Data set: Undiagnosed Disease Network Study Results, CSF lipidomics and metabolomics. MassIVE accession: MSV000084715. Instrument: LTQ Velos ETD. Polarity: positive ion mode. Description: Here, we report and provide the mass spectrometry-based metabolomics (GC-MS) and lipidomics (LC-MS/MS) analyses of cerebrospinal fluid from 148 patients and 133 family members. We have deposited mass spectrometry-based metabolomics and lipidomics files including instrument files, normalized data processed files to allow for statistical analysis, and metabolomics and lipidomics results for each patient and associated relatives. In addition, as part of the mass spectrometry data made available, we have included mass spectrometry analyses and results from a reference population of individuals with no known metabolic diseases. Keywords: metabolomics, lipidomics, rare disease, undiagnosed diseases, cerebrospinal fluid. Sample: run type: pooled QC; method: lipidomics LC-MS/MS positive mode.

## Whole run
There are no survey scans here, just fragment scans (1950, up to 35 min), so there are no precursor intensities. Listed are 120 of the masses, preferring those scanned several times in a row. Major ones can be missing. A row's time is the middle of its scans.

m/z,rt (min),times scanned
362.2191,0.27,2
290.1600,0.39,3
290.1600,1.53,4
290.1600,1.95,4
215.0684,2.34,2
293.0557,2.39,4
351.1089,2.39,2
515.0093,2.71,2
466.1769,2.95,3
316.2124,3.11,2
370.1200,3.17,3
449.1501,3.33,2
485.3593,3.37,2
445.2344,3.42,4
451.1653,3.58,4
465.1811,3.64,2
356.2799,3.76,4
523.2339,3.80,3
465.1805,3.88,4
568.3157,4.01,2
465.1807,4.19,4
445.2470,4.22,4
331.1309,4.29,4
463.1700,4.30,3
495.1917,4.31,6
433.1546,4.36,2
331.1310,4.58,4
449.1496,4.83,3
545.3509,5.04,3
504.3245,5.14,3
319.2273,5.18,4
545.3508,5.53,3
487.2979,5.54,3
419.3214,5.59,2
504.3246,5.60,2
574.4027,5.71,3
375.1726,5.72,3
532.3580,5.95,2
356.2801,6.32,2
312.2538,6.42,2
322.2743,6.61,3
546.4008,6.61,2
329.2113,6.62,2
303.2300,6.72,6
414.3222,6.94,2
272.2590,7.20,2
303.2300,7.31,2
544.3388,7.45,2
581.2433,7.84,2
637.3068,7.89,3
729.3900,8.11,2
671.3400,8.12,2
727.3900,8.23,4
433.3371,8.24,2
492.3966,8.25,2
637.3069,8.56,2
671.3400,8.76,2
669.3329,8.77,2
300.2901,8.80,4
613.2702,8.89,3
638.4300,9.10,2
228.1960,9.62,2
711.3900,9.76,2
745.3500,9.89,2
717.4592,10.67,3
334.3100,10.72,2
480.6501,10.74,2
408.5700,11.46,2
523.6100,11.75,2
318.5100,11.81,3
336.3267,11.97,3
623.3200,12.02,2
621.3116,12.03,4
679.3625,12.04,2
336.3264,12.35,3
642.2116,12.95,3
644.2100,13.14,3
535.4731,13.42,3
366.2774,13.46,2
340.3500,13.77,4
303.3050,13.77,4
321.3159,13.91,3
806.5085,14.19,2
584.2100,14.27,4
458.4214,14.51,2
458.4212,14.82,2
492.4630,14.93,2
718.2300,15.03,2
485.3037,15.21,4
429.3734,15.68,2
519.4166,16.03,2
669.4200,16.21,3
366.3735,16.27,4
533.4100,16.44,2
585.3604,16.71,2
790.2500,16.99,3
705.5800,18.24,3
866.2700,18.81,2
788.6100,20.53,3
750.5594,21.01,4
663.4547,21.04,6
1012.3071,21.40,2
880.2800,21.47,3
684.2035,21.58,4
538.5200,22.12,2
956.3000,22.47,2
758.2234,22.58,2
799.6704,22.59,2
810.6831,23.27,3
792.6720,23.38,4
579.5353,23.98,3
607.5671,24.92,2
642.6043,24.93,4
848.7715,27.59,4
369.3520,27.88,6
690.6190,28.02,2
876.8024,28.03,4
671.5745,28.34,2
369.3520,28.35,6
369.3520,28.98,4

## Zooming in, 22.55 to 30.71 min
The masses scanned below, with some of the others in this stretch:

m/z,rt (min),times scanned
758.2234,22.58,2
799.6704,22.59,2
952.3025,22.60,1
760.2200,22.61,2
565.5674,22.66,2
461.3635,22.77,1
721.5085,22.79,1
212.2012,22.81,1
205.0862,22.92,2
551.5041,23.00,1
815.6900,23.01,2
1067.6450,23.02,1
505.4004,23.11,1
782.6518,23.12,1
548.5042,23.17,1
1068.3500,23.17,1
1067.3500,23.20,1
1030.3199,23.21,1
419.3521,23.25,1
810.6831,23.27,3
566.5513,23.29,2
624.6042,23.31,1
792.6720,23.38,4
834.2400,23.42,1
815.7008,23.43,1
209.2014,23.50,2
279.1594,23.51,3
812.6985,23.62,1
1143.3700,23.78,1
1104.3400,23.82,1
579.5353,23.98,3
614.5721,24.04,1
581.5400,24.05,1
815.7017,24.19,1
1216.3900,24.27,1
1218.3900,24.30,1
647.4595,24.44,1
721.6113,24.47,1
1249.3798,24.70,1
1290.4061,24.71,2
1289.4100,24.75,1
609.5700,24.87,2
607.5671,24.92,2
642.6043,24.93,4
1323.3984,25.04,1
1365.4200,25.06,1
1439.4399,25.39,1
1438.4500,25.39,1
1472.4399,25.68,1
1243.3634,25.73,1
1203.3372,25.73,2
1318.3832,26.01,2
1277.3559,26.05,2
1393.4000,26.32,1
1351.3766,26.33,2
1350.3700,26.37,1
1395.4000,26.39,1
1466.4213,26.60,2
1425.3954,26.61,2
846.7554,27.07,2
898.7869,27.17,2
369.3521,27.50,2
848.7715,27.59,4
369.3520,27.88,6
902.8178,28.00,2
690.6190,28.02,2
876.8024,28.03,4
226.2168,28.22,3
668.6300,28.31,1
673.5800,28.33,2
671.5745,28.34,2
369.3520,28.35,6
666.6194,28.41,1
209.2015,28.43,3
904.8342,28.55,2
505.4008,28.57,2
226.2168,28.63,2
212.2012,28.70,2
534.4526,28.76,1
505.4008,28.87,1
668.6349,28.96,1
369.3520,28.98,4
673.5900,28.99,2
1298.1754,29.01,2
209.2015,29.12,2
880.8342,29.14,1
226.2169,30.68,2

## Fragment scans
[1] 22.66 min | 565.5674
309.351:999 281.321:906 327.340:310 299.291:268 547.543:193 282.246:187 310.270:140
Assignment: The ion is C36H73N2O2+. This scan alone may not settle the call.

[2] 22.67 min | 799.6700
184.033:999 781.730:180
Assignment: The ion is C46H92N2O6P+. This scan alone may not settle the call.

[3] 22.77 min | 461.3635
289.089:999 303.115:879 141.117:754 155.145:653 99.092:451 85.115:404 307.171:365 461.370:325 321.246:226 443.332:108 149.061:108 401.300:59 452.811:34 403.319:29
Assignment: The ion is C29H49O4+. This scan alone may not settle the call. Much of the strong signal is not assigned to this ion.

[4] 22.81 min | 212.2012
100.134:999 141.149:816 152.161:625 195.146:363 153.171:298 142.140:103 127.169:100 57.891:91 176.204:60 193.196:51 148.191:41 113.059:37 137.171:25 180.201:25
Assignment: Ion formula probably C13H26NO+. This scan alone may not settle the call.

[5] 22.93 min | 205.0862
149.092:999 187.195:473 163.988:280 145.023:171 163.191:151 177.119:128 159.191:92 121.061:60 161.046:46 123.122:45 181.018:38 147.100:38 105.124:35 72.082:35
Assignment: Ion formula probably C12H13O3+. This scan alone may not settle the call. Much of the strong signal is not assigned to this ion.

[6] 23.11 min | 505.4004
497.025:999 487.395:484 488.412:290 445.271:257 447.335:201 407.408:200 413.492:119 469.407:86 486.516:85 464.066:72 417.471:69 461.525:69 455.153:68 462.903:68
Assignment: Ion formula probably C30H53N2O4+. This scan alone may not settle the call.

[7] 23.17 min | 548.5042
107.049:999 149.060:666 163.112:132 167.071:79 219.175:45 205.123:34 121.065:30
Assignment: [M+NH4]+ of C35H62O3; probably Irganox 1076, CCCCCCCCCCCCCCCCCCOC(=O)CCc1cc(C(C)(C)C)c(O)c(C(C)(C)C)c1 or a near isomer.
Assigned peaks: 107.049 = C7H7O+; 149.060 = C9H9O2+; 163.112 = C11H15O+; 167.071 = C9H11O3+; 219.175 = C15H23O+

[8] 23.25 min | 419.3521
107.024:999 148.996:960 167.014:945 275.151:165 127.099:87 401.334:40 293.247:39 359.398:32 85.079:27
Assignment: Ion formula probably C27H47O3+. This scan alone may not settle the call. Much of the strong signal is not assigned to this ion.

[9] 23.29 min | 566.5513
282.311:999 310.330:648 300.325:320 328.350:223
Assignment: Ion formula probably C36H72NO3+. This scan alone may not settle the call. Much of the strong signal is not assigned to this ion.

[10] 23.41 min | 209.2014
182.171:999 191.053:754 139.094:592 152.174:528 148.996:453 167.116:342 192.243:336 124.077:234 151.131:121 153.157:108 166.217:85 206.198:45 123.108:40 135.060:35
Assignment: The ion is C13H25N2+. This scan alone may not settle the call.

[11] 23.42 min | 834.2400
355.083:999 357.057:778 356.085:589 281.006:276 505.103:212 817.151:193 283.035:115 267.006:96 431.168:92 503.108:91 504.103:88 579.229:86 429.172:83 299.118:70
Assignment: Reads as siloxane background ion. This scan alone may not settle the call.

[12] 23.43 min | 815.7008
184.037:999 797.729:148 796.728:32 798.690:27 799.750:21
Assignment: A weak lead: SM 42:1;O2, C47H95N2O6P, [M+H]+.
Assigned peaks: 184.037 = C4H11NO5P+

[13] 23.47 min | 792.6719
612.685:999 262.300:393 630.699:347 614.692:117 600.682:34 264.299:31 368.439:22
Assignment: The ion is C48H90NO7+. This scan alone may not settle the call. Much of the strong signal is not assigned to this ion.

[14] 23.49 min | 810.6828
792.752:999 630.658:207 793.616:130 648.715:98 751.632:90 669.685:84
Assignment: The ion is C48H92NO8+. This scan alone may not settle the call. Much of the strong signal is not assigned to this ion.

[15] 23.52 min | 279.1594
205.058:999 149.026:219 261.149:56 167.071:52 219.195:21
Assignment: Likely formula C16H22O4 ([M+H]+, ion C16H23O4+). Much of the strong signal is not assigned to this ion.

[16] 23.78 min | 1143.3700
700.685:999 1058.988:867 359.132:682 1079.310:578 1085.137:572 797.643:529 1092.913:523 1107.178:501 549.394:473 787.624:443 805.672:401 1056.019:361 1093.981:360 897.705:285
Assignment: Ion formula probably C56H64NaO24+.

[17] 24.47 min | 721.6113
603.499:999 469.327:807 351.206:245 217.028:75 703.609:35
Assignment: Formula candidates: C43H81N2O6+ 0.10. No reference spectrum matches.

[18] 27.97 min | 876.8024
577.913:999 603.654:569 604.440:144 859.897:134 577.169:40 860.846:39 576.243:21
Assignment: Ion formula probably C55H106NO6+. Much of the strong signal is not assigned to this ion.

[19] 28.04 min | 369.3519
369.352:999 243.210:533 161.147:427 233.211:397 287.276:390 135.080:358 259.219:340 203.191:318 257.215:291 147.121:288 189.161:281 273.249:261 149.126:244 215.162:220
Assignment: Ion formula probably C27H45+. This scan alone may not settle the call. Much of the strong signal is not assigned to this ion.

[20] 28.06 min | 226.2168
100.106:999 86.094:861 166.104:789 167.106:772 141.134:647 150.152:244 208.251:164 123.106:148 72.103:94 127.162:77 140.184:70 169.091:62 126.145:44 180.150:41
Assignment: Ion formula probably C14H28NO+. This scan alone may not settle the call.

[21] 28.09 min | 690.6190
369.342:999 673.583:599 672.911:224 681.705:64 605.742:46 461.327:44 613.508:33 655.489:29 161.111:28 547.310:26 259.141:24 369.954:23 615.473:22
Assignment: Ion formula probably C47H80NO2+.

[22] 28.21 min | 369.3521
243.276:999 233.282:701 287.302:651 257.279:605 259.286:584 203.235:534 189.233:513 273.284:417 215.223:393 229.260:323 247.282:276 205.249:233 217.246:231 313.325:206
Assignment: The ion is C27H45+. This scan alone may not settle the call. Much of the strong signal is not assigned to this ion.

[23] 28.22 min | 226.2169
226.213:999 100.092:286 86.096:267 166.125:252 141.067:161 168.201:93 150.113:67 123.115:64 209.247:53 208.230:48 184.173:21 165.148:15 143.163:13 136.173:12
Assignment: Formula: undetermined. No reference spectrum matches.

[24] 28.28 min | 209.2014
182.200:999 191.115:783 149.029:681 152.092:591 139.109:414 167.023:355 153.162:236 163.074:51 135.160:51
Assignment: The ion is C13H25N2+. This scan alone may not settle the call.

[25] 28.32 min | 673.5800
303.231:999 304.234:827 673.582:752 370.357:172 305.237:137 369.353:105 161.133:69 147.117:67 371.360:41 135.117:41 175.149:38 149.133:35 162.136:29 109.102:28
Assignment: Low-mass fragments fit 161.133 C12H17+, 147.117 C11H15+. Formula: undetermined. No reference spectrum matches.

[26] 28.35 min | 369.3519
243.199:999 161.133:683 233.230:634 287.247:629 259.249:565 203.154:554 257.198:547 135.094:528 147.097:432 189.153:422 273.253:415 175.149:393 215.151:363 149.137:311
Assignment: Low-mass fragments fit 161.133 C12H17+. Formula: undetermined. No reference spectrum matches.

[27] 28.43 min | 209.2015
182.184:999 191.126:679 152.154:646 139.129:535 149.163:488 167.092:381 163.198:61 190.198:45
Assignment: The ion is C13H25N2+. This scan alone may not settle the call.

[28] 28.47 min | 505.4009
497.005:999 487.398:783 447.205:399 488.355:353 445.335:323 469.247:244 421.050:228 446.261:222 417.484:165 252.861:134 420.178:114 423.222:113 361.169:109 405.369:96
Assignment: Ion formula probably C30H53N2O4+. This scan alone may not settle the call.

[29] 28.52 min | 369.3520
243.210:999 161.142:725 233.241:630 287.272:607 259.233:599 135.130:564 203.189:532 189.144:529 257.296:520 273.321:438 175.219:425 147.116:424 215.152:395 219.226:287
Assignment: Ion formula probably C27H45+. Much of the strong signal is not assigned to this ion.

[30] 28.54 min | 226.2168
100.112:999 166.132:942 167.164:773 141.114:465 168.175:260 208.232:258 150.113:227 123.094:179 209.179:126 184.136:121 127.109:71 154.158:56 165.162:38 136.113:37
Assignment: Ion formula probably C14H28NO+.

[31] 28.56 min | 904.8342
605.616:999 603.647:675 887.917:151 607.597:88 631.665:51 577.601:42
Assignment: Ion formula probably C57H110NO6+.

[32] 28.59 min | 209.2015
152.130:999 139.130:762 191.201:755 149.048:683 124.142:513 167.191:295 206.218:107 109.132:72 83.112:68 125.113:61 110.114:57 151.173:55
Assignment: Ion formula probably C13H25N2+.

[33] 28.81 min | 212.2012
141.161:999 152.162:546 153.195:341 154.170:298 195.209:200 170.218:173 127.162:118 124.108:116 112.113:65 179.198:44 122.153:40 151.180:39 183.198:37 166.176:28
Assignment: Ion formula probably C13H26NO+. This scan alone may not settle the call.

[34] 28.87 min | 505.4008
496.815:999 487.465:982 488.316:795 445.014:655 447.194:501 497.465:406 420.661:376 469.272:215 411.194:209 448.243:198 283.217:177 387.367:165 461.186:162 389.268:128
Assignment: Ion formula probably C30H53N2O4+. This scan alone may not settle the call.

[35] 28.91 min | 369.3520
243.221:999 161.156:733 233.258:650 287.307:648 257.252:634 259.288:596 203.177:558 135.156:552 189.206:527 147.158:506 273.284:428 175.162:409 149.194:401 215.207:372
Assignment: The ion is C27H45+. This scan alone may not settle the call. Much of the strong signal is not assigned to this ion.

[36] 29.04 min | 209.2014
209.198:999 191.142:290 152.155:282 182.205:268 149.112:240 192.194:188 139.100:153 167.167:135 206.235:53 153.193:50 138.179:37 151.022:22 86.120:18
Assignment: The ion is C13H25N2+. This scan alone may not settle the call.

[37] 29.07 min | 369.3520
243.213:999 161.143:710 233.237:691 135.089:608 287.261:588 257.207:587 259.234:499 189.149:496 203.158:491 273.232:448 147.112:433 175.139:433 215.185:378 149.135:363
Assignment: Ion formula probably C27H45+. This scan alone may not settle the call. Much of the strong signal is not assigned to this ion.

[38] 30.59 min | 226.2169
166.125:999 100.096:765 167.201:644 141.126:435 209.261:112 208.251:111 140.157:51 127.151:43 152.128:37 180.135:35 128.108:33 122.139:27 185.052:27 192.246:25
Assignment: Ion formula probably C14H28NO+. This scan alone may not settle the call.

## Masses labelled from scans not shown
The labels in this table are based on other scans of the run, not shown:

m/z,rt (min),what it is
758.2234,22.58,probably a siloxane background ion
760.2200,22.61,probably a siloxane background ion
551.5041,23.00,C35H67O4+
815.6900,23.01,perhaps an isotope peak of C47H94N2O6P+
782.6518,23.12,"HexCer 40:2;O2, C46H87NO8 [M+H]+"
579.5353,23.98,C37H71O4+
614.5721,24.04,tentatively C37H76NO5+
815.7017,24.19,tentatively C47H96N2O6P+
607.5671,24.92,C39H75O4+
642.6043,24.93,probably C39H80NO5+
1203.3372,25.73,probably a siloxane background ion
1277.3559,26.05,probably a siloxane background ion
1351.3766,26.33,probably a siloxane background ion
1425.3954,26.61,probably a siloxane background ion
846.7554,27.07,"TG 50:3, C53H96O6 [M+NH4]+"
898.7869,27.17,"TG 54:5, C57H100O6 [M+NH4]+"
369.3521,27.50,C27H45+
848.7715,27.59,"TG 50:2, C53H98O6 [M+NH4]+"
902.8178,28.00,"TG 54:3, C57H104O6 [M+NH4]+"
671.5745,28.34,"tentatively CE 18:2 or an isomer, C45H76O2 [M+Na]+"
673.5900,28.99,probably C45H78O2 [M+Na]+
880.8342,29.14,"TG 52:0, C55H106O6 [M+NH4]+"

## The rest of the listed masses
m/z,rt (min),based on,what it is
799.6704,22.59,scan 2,probably C46H92N2O6P+
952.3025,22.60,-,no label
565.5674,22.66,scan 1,probably C36H73N2O2+
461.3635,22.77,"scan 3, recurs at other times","probably C29H49O4+ (the spectrum may be mixed) (perhaps background, or a peak's tail)"
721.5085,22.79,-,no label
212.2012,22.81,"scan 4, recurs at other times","tentatively C13H26NO+ (perhaps background, or a peak's tail)"
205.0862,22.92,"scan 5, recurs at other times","tentatively C12H13O3+ (the spectrum may be mixed) (perhaps background, or a peak's tail)"
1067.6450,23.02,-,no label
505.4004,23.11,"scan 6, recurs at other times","tentatively C30H53N2O4+ (perhaps background, or a peak's tail)"
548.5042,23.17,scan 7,"likely Irganox 1076 or an isomer, C35H62O3 [M+NH4]+, usually a lab contaminant"
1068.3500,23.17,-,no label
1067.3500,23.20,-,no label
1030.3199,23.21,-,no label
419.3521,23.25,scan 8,tentatively C27H47O3+ (the spectrum may be mixed)
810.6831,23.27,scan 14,probably C48H92NO8+ (the spectrum may be mixed)
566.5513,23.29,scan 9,tentatively C36H72NO3+ (the spectrum may be mixed)
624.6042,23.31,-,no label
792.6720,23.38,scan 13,probably C48H90NO7+ (the spectrum may be mixed)
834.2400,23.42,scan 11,probably a siloxane background ion
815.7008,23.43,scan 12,"tentatively SM 42:1;O2, C47H95N2O6P [M+H]+"
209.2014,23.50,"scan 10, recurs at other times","probably C13H25N2+ (perhaps background, or a peak's tail)"
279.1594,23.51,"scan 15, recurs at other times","probably C16H22O4 [M+H]+ (the spectrum may be mixed) (perhaps background, or a peak's tail)"
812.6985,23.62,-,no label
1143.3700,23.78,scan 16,tentatively C56H64NaO24+
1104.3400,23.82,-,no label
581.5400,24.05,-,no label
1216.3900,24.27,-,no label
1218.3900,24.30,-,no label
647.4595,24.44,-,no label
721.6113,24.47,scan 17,no label
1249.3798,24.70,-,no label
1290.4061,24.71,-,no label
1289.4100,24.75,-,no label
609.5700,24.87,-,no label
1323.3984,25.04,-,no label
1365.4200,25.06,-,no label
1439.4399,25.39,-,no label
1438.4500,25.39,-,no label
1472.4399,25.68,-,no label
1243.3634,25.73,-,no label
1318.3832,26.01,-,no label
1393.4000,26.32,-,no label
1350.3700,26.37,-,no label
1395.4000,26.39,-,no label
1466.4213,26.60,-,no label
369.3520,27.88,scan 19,tentatively C27H45+ (the spectrum may be mixed)
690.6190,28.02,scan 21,tentatively C47H80NO2+
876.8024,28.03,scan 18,tentatively C55H106NO6+ (the spectrum may be mixed)
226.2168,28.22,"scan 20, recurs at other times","tentatively C14H28NO+ (perhaps background, or a peak's tail)"
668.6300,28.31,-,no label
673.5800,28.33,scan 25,no label
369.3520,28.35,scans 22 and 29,probably C27H45+ (the spectrum may be mixed)
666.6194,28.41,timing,probably [M+NH4]+ of the molecule that gives 671.5745 (tentatively CE 18:2 or an isomer)
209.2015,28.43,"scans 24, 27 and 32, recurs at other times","probably C13H25N2+ (perhaps background, or a peak's tail)"
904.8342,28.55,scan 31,tentatively C57H110NO6+
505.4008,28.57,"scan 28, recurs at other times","tentatively C30H53N2O4+ (perhaps background, or a peak's tail)"
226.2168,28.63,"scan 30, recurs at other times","tentatively C14H28NO+ (perhaps background, or a peak's tail)"
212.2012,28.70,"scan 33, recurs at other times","tentatively C13H26NO+ (perhaps background, or a peak's tail)"
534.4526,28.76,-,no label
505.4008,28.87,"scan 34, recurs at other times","tentatively C30H53N2O4+ (perhaps background, or a peak's tail)"
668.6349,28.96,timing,probably [M+NH4]+ of the molecule that gives 673.5900 (C45H78O2)
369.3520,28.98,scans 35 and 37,probably C27H45+ (the spectrum may be mixed)
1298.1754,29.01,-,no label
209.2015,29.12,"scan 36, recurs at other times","probably C13H25N2+ (perhaps background, or a peak's tail)"
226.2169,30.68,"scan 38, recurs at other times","tentatively C14H28NO+ (perhaps background, or a peak's tail)"

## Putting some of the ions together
- At 28.34 min, 2 masses probably come from one molecule, tentatively CE 18:2 or an isomer (C45H76O2): 671.5745 [M+Na]+ and 666.6194 [M+NH4]+.
- At 28.99 min, 2 masses probably come from one molecule, C45H78O2: 673.5900 [M+Na]+ and 668.6349 [M+NH4]+.